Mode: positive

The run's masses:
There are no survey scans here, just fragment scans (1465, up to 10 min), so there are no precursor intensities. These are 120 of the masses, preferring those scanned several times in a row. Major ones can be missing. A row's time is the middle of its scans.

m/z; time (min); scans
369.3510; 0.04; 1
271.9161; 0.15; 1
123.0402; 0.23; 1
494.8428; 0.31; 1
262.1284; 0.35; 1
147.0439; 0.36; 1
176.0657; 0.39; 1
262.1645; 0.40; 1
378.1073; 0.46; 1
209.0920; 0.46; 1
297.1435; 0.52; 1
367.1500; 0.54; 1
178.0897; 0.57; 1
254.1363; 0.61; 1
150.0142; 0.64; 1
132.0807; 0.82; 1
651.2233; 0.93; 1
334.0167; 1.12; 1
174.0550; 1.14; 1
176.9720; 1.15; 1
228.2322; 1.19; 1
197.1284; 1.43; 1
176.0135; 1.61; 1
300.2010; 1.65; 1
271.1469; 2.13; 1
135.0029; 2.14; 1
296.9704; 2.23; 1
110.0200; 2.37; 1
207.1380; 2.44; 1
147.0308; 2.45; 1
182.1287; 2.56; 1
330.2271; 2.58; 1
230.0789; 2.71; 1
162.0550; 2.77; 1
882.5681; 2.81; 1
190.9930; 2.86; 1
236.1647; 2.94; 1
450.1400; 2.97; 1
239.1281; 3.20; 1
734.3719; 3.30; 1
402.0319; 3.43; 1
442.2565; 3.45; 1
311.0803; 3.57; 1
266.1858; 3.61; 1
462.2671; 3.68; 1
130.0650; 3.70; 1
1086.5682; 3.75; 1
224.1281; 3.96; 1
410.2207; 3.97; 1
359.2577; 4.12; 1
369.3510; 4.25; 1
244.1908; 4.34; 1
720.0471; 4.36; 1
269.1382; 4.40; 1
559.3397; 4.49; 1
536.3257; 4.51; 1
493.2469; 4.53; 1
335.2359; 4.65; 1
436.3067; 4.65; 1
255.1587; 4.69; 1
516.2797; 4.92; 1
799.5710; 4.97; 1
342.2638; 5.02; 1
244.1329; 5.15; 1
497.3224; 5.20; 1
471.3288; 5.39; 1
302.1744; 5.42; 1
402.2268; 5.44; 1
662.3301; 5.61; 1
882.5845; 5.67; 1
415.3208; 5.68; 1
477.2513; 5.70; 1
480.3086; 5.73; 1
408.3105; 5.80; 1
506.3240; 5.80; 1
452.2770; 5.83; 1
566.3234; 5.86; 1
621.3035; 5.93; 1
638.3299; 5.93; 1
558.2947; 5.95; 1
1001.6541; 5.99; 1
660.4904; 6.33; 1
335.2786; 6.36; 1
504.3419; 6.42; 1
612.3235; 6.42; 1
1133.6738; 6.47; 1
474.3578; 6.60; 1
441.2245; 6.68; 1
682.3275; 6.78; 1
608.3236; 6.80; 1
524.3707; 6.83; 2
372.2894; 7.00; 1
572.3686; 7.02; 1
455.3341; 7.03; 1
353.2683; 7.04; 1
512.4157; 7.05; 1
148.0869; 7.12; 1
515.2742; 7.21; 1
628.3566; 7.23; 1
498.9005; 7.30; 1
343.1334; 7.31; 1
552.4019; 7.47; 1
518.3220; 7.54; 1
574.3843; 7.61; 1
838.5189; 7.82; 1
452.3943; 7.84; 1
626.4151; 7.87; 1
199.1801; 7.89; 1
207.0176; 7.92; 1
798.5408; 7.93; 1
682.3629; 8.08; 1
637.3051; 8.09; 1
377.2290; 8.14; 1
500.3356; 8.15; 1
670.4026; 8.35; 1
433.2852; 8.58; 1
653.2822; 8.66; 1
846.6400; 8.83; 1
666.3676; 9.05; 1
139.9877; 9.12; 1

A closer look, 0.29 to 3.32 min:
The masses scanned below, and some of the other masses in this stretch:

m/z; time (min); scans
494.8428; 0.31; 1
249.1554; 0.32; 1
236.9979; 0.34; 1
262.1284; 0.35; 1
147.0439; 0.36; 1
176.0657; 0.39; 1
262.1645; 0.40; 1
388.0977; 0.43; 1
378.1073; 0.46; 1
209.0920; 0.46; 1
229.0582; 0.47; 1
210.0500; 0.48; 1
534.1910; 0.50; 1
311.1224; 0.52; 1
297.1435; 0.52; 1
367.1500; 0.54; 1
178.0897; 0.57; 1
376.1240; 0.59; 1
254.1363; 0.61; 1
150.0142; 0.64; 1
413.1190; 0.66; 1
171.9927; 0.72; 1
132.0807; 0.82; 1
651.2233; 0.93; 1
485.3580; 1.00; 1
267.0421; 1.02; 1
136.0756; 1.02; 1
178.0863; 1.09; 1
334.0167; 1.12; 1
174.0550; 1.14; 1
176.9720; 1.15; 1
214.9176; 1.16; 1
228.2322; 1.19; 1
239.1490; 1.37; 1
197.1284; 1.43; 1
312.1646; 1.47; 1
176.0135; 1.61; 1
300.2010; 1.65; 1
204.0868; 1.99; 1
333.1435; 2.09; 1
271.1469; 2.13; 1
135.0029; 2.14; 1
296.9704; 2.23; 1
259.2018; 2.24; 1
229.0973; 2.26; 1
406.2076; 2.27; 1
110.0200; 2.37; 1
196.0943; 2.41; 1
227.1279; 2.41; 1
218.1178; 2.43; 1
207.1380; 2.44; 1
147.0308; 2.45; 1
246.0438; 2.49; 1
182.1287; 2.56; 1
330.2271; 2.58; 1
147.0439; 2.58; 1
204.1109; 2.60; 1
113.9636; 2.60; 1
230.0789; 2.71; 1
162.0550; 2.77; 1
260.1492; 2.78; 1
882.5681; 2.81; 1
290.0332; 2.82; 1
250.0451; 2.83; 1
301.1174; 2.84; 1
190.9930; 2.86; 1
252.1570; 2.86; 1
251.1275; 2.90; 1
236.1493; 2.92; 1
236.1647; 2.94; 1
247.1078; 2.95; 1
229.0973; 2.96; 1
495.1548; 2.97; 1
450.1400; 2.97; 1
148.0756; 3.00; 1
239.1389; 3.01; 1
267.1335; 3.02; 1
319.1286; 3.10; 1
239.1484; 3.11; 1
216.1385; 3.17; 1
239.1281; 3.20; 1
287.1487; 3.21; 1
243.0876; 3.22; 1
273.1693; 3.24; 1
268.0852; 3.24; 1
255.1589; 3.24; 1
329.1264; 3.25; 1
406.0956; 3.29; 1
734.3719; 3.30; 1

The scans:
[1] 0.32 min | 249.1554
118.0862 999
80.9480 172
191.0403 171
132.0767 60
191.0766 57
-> Best ion formula, uncertain: C9H21N4O4+. Another ion of the same compound would help confirm this.
Peaks:
m/z 118.0862 C5H12NO2+
m/z 132.0767 C4H10N3O2+
m/z 191.0766 C5H11N4O4+ (loss of C4H10)

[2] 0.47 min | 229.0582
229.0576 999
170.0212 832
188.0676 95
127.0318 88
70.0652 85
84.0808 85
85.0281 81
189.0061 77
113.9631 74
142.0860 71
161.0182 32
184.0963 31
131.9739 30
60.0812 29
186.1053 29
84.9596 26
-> Best ion formula, uncertain: C10H10N2NaO3+. This spectrum alone may not be enough to confirm it.
Peaks:
m/z 70.0652 C4H8N+
m/z 85.0281 C4H5O2+
m/z 170.0212 C8H5NNaO2+ (loss of C2H5NO)
m/z 229.0576 C10H10N2NaO3+ precursor

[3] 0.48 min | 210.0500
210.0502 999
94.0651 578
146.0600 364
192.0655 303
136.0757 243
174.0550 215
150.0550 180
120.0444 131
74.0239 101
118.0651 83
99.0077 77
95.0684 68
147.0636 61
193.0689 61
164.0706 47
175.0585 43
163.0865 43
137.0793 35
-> By mass alone: 99.0077 C4H3O3+, 74.0239 C2H4NO2+.

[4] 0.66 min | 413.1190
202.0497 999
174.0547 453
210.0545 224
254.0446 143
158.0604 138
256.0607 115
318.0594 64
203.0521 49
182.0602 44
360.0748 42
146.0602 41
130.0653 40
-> Candidate ion formulas, none certain: C17H21N2O10+ 0.89. If right, neutral C17H20N2O10, [M+H]+. Under C17H21N2O10+: assigned ions: 256.0607 C14H10NO4+, 254.0446 C14H8NO4+, 210.0545 C13H8NO2+, 202.0497 C11H8NO3+, 182.0602 C12H8NO+, 174.0547 C10H8NO2+, 158.0604 C10H8NO+, 146.0602 C9H8NO+.

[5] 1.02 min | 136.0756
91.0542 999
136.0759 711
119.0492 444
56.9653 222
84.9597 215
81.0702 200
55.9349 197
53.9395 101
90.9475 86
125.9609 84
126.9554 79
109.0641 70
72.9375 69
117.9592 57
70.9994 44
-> Composition C8H10NO+; not identified further. A better scan would help confirm this.
Peaks:
m/z 81.0702 C6H9+ (loss of C2HNO)
m/z 91.0542 C7H7+ (loss of CH3NO)
m/z 109.0641 C7H9O+ (loss of HCN)
m/z 119.0492 C8H7O+ (loss of NH3)
m/z 136.0759 C8H10NO+ precursor

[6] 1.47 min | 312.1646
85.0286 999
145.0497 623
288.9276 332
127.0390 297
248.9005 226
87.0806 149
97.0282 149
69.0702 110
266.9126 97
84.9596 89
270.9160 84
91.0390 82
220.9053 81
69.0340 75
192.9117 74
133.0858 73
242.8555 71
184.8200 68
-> C12H26NO8+; most likely C12H22O8 as [M+NH4]+. No structure assigned.
Peaks:
m/z 69.0340 C4H5O+
m/z 69.0702 C5H9+
m/z 85.0286 C4H5O2+
m/z 87.0806 C5H11O+
m/z 91.0390 C3H7O3+
m/z 97.0282 C5H5O2+
m/z 127.0390 C6H7O3+
m/z 133.0858 C6H13O3+
m/z 145.0497 C6H9O4+

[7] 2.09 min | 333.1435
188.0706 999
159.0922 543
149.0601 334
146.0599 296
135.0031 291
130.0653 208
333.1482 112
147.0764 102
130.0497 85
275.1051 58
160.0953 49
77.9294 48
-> Candidate ion formulas, none certain: C17H21N2O5+ 0.34. Neutral losses: C8H13NO5 to 130.0653. By mass alone: 159.0922 C10H11N2+, 147.0764 C5H11N2O3+, 130.0653 C9H8N+, 130.0497 C5H8NO3+. Commonly read as 159.0922 (tryptophan immonium), 130.0653 (indole methylene), though other structures fit.

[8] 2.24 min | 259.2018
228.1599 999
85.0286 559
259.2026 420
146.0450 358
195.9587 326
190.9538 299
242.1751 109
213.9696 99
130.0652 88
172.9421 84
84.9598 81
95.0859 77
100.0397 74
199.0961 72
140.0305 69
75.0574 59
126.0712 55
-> Best ion formula, uncertain: C13H27N2O3+. A better scan would help confirm this.
Peaks:
m/z 85.0286 C4H5O2+
m/z 95.0859 C7H11+
m/z 100.0397 C4H6NO2+
m/z 130.0652 C9H8N+
m/z 228.1599 C12H22NO3+ (loss of CH5N)
m/z 242.1751 C13H24NO3+ (loss of NH3)
m/z 259.2026 C13H27N2O3+ precursor

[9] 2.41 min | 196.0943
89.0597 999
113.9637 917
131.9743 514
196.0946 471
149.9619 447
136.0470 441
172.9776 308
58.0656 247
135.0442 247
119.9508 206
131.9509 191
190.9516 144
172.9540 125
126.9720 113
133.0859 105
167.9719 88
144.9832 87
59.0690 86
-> Composition C8H15NNaO3+; not identified further. Another ion of the same compound would help confirm this. Much of the strong signal is not assigned to this ion.

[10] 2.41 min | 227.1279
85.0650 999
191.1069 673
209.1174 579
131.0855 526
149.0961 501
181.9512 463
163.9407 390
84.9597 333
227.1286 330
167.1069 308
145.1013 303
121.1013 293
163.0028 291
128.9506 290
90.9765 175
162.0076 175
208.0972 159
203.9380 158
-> C12H19O4+; most likely C12H18O4 as [M+H]+. No structure assigned.
Chance of each structure for C12H18O4 [M+H]+:
14% 12-hydroxyjasmonic acid, O=C(O)CC1CCC(=O)C1CC=CCCO
3% 5-[2-(5-acetyloxolan-2-yl)ethyl]oxolan-2-one, CC(=O)C1CCC(CCC2CCC(=O)O2)O1
83% something else
Peaks:
m/z 85.0650 C5H9O+
m/z 121.1013 C9H13+
m/z 131.0855 C10H11+
m/z 145.1013 C11H13+
m/z 149.0961 C10H13O+ (loss of C2H6O3)
m/z 167.1069 C10H15O2+ (loss of C2H4O2)
m/z 191.1069 C12H15O2+ (loss of 2 H2O)
m/z 209.1174 C12H17O3+ (loss of H2O)
m/z 227.1286 C12H19O4+ precursor

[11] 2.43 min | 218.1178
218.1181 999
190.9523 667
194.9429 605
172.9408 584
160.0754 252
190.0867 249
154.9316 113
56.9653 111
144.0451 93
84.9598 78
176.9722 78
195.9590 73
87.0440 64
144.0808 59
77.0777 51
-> Composition C13H16NO2+; not identified further. Possibly formed in the source.

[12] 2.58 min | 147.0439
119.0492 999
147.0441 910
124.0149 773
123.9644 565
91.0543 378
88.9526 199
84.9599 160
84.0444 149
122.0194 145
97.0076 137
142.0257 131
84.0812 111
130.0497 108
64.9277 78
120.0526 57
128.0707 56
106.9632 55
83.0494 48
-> Neutral losses: CO to 119.0492. By mass alone: 91.0543 C7H7+, 84.0812 C5H10N+, 84.0444 C4H6NO+. Commonly read as 91.0543 (benzyl or tropylium), though other structures fit.

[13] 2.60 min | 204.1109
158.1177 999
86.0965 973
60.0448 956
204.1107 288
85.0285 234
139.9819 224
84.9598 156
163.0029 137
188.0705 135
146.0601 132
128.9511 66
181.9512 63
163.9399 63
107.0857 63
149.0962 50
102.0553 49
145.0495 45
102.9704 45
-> Best ion formula, uncertain: C9H15N3NaO+. Another ion of the same compound would help confirm this.

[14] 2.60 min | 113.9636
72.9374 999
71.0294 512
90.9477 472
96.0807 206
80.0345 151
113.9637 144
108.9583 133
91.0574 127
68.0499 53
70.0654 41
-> Likely iron adduct ion: FeC2H4NO+.

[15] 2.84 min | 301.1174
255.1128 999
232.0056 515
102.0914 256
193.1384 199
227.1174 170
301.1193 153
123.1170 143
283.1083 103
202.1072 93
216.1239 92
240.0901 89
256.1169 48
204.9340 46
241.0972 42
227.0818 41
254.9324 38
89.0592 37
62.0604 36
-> C16H17N2O4+; most likely C16H16N2O4 as [M+H]+. No structure assigned.
Peaks:
m/z 227.0818 C13H11N2O2+ (loss of C3H6O2)
m/z 227.1174 C14H15N2O+ (loss of C2H2O3)
m/z 241.0972 C14H13N2O2+ (loss of C2H4O2)
m/z 255.1128 C15H15N2O2+ (loss of CH2O2)
m/z 283.1083 C16H15N2O3+ (loss of H2O)
m/z 301.1193 C16H17N2O4+ precursor

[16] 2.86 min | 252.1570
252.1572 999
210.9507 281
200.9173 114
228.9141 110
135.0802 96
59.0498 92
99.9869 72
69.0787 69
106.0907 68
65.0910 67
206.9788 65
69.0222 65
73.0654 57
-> By mass alone: 73.0654 C4H9O+.

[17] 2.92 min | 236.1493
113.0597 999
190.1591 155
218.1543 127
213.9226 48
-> C10H22NO5+; most likely C10H18O5 as [M+NH4]+. No structure assigned.
Chance of each structure for C10H18O5 [M+NH4]+:
41% 2-[2-(2-hydroxyethoxy)ethoxy]ethyl 2-methylprop-2-enoate, C=C(C)C(=O)OCCOCCOCCO
8% O=C(OCCOCCOCCO)C1CC1 (in silico)
51% something else
Peaks:
m/z 113.0597 C6H9O2+

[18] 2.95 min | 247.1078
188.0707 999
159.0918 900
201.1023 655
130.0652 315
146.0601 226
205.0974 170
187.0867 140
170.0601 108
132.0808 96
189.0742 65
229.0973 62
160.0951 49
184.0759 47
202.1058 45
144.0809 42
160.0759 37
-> C13H14N2O3, seen as [M+H]+. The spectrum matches N-Acetyltryptophan, CC(=O)NC(Cc1c[nH]c2ccccc12)C(=O)O (MSI level 2).
Peaks:
m/z 130.0652 C9H8N+ indolylmethyl (quinolinium)
m/z 132.0808 C9H10N+ (piece *Cc1c[nH]c2ccccc12)
m/z 144.0809 C10H10N+
m/z 146.0601 C9H8NO+
m/z 159.0918 C10H11N2+ tryptophan immonium
m/z 160.0759 C10H10NO+ (loss of C3H5NO2)
m/z 170.0601 C11H8NO+ (loss of C2H7NO2)
m/z 184.0759 C12H10NO+ (loss of CH5NO2)
m/z 187.0867 C11H11N2O+ (loss of C2H4O2)
m/z 188.0707 C11H10NO2+ (piece *C(Cc1c[nH]c2ccccc12)C(=O)O)
m/z 201.1023 C12H13N2O+ (loss of CH2O2)
m/z 205.0974 C11H13N2O2+ (loss of C2H2O)
m/z 229.0973 C13H13N2O2+ (loss of H2O)

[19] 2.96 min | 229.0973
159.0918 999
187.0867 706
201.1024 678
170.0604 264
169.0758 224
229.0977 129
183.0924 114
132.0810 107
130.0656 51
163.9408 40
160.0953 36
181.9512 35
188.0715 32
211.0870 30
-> Elutes with scan 18, and together they fit one molecule, C13H14N2O3, as [M+H]+ there and [M+H-H2O]+ here. That would make the ion C13H13N2O2+.
Peaks:
m/z 130.0656 C9H8N+ (loss of C4H5NO2)
m/z 132.0810 C9H10N+ (loss of C4H3NO2)
m/z 159.0918 C10H11N2+ (loss of C3H2O2)
m/z 169.0758 C11H9N2+ (loss of C2H4O2)
m/z 170.0604 C11H8NO+ (loss of C2H5NO)
m/z 183.0924 C12H11N2+ (loss of CH2O2)
m/z 187.0867 C11H11N2O+ (loss of C2H2O)
m/z 201.1024 C12H13N2O+ (loss of CO)
m/z 229.0977 C13H13N2O2+ precursor

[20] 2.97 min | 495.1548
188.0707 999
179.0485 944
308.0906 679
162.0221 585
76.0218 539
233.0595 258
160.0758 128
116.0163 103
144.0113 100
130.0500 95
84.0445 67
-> C21H27N4O8S+; most likely C21H26N4O8S as [M+H]+. No structure assigned.
Peaks:
m/z 76.0218 C2H6NS+
m/z 84.0445 C4H6NO+
m/z 116.0163 C4H6NOS+
m/z 130.0500 C5H8NO3+
m/z 144.0113 C5H6NO2S+
m/z 160.0758 C10H10NO+
m/z 162.0221 C5H8NO3S+
m/z 188.0707 C11H10NO2+

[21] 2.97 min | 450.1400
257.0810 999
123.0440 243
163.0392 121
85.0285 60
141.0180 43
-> C21H24NO10+; most likely C21H20O10 as [M+NH4]+. No structure assigned.
Chance of each structure for C21H20O10 [M+NH4]+:
18% O=C1c2ccc(O)cc2OCC1c1ccc(OC2OC(C(=O)O)C(O)C(O)C2O)cc1 (in silico)
11% Dihydrodaidzein 7-O-glucuronide, O=C1c2ccc(OC3OC(C(=O)O)C(O)C(O)C3O)cc2OCC1c1ccc(O)cc1
71% something else
Peaks:
m/z 85.0285 C4H5O2+
m/z 123.0440 C7H7O2+
m/z 141.0180 C6H5O4+
m/z 163.0392 C9H7O3+
m/z 257.0810 C15H13O4+

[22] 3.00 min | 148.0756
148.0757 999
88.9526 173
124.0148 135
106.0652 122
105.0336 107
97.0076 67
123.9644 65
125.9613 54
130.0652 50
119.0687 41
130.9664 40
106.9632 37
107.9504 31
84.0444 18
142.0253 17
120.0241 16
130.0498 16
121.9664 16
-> C9H10NO+; most likely C9H9NO as [M+H]+. No structure assigned.

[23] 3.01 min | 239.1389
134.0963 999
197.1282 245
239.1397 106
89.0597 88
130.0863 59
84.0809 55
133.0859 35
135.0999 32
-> Best ion formula, uncertain: C12H19N2O3+.
Peaks:
m/z 84.0809 C5H10N+
m/z 130.0863 C6H12NO2+
m/z 134.0963 C9H12N+
m/z 197.1282 C10H17N2O2+ (loss of C2H2O)
m/z 239.1397 C12H19N2O3+ precursor

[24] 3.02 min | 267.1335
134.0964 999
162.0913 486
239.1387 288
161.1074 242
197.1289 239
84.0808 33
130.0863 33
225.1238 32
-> C13H19N2O4+; most likely C13H18N2O4 as [M+H]+. No structure assigned. Class: Carboxylic acids and derivatives.
Chance of each structure for C13H18N2O4 [M+H]+:
19% CC(=O)NC(CCCCn1cccc1C=O)C(=O)O (in silico)
81% something else
Peaks:
m/z 134.0964 C9H12N+
m/z 161.1074 C10H13N2+
m/z 162.0913 C10H12NO+
m/z 197.1289 C10H17N2O2+ (loss of C3H2O2)
m/z 239.1387 C12H19N2O3+ (loss of CO)

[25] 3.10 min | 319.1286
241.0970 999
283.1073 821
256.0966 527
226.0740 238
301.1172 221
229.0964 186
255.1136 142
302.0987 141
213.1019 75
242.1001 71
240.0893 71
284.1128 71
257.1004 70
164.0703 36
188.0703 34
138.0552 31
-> C16H19N2O5+; most likely C16H18N2O5 as [M+H]+. No structure assigned.
Chance of each structure for C16H18N2O5 [M+H]+:
19% C=CC1=C(C)C(=O)NC1(O)C=C1NC(=O)C(CCC(=O)O)=C1C
8% C=CC1=C(C)C(=O)NC1=CC1(O)NC(=O)C(CCC(=O)O)=C1C
6% C=CC1=C(C)C(O)(C=C2NC(=O)C(CCC(=O)O)=C2C)NC1=O
67% something else
Peaks:
m/z 213.1019 C13H13N2O+
m/z 226.0740 C13H10N2O2+•
m/z 229.0964 C13H13N2O2+ (loss of C3H6O3)
m/z 241.0970 C14H13N2O2+ (loss of C2H6O3)
m/z 255.1136 C15H15N2O2+ (loss of CH2O2 + H2O)
m/z 256.0966 C15H14NO3+ (loss of CH5NO2)
m/z 283.1073 C16H15N2O3+ (loss of 2 H2O)
m/z 301.1172 C16H17N2O4+ (loss of H2O)

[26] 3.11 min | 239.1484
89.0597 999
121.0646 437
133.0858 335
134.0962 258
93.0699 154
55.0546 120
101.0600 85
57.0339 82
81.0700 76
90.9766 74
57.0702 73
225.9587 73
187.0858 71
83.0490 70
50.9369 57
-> C10H23O6+; most likely C10H22O6 as [M+H]+. No structure assigned.
Chance of each structure for C10H22O6 [M+H]+:
46% pentaethylene glycol, OCCOCCOCCOCCOCCO
5% COCC(O)COCCOCC(O)COC
49% something else
Peaks:
m/z 55.0546 C4H7+
m/z 57.0339 C3H5O+
m/z 57.0702 C4H9+
m/z 81.0700 C6H9+
m/z 83.0490 C5H7O+
m/z 89.0597 C4H9O2+
m/z 93.0699 C7H9+
m/z 101.0600 C5H9O2+
m/z 121.0646 C8H9O+
m/z 133.0858 C6H13O3+

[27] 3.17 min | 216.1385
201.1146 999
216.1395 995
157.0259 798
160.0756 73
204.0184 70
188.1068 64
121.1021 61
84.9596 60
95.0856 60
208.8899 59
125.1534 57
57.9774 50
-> Composition C14H18NO+; not identified further. A better scan would help confirm this.
Peaks:
m/z 95.0856 C7H11+
m/z 121.1021 C9H13+ (loss of C5H5NO)
m/z 160.0756 C10H10NO+ (loss of C4H8)
m/z 188.1068 C12H14NO+ (loss of C2H4)
m/z 201.1146 C13H15NO+•
m/z 216.1395 C14H18NO+ precursor

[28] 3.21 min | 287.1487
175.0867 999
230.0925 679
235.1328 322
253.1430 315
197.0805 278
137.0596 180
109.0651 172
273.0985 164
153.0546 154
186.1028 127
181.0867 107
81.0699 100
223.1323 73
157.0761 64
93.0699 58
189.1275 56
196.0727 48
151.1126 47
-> By mass alone: 157.0761 C10H9N2+, 153.0546 C8H9O3+, 109.0651 C7H9O+, 93.0699 C7H9+, 81.0699 C6H9+.

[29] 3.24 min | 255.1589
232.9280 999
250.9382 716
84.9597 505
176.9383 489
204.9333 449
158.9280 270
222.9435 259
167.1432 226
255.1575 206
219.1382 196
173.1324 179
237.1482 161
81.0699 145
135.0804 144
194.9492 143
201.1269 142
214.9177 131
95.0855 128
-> Composition C14H23O4+; not identified further. Another ion of the same compound would help confirm this. Much of the strong signal is not assigned to this ion.

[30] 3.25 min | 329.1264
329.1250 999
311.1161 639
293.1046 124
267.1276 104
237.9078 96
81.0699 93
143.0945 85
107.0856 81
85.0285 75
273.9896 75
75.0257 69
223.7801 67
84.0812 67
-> Candidate ion formulas, none certain: C13H21N4O4S+ 0.22. Neutral losses: H2O to 311.1161, 2 H2O to 293.1046. By mass alone: 107.0856 C8H11+, 85.0285 C4H5O2+, 84.0812 C5H10N+, 81.0699 C6H9+.

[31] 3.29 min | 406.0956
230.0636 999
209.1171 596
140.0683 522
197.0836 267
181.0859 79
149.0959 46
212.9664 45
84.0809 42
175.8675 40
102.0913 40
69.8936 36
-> Candidate ion formulas, none certain: C13H21NNaO12+ 0.60. If right, neutral C13H21NO12, [M+Na]+. Under C13H21NNaO12+: peaks explained: 230.0636 C7H13NNaO6+, 181.0859 C10H13O3+, 149.0959 C10H13O+, 140.0683 C5H11NNaO2+, 102.0913 C5H12NO+, 84.0809 C5H10N+. Neutral losses: C6H8O6 to 230.0636.

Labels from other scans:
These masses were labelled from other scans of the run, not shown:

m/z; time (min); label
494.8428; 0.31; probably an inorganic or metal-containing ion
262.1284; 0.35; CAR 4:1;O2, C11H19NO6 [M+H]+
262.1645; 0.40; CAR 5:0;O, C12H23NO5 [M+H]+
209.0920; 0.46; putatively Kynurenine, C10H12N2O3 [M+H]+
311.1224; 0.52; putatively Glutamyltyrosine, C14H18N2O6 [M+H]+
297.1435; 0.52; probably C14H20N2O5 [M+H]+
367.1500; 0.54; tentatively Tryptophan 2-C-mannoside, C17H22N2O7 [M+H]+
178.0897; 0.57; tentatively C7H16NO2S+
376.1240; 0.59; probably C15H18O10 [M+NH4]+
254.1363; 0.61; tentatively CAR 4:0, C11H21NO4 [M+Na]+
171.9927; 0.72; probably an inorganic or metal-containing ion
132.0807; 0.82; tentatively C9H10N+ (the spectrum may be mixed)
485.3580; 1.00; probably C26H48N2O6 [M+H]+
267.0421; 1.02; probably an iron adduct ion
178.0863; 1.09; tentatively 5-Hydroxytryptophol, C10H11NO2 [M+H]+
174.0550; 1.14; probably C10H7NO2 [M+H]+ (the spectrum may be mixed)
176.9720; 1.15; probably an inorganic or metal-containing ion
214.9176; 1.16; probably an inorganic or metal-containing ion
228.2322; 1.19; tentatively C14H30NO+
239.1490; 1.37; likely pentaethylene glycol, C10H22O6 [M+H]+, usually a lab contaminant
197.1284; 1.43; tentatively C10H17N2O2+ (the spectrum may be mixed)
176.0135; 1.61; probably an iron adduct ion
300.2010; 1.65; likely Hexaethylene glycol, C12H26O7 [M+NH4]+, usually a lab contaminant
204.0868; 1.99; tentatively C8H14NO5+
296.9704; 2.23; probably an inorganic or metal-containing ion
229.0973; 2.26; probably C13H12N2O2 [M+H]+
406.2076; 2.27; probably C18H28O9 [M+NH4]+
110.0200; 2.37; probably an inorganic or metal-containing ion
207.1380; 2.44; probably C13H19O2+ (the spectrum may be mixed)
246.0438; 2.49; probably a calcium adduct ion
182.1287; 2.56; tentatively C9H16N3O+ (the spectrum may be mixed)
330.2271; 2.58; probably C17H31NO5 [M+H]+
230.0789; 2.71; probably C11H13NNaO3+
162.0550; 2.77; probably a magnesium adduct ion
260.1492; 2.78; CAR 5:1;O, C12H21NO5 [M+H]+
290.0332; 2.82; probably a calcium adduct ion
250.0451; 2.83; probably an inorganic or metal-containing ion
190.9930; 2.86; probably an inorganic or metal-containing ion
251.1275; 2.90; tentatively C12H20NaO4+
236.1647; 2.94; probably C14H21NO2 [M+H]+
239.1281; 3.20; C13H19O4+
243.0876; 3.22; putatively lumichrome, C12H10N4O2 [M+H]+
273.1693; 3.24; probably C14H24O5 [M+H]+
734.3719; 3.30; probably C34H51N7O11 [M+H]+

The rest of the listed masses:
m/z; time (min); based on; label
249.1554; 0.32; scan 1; tentatively C9H21N4O4+
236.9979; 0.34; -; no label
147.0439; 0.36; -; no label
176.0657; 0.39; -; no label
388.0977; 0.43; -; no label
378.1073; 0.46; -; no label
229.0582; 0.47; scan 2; tentatively C10H10N2NaO3+
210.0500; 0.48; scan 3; no label
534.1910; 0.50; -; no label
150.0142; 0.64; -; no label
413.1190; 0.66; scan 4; no label
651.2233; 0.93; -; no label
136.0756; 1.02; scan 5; probably C8H10NO+
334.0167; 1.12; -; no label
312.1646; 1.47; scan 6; probably C12H22O8 [M+NH4]+
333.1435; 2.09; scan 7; no label
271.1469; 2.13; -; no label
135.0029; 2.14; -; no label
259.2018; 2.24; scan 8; tentatively C13H27N2O3+
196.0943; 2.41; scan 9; probably C8H15NNaO3+ (the spectrum may be mixed)
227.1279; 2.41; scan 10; probably C12H18O4 [M+H]+
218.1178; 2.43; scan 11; probably C13H16NO2+
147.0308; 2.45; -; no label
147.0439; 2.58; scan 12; no label
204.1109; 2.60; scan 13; tentatively C9H15N3NaO+
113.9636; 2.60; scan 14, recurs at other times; probably an iron adduct ion (perhaps background, or a peak's tail)
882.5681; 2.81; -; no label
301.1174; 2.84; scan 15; probably C16H16N2O4 [M+H]+
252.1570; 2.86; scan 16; no label
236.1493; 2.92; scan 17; probably C10H18O5 [M+NH4]+
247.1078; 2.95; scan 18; putatively N-Acetyltryptophan, C13H14N2O3 [M+H]+
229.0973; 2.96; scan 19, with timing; probably [M+H-H2O]+ of the molecule that gives 247.1078 (putatively N-Acetyltryptophan)
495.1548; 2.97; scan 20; probably C21H26N4O8S [M+H]+
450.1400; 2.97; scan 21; probably C21H20O10 [M+NH4]+
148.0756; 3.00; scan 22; probably C9H9NO [M+H]+
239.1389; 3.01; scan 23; tentatively C12H19N2O3+
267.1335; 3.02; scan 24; probably C13H18N2O4 [M+H]+
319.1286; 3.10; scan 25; probably C16H18N2O5 [M+H]+
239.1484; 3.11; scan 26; probably C10H22O6 [M+H]+
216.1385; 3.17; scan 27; probably C14H18NO+
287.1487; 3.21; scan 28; no label
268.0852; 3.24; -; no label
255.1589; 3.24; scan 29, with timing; probably [M+H-H2O]+ of the molecule that gives 273.1693 (C14H24O5)
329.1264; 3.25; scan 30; no label
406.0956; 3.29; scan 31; no label

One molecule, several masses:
- At 2.95 min, 2 masses probably come from one molecule, putatively N-Acetyltryptophan (C13H14N2O3): 247.1078 [M+H]+ and 229.0973 [M+H-H2O]+.
- At 3.24 min, 2 masses probably come from one molecule, C14H24O5: 273.1693 [M+H]+ and 255.1589 [M+H-H2O]+.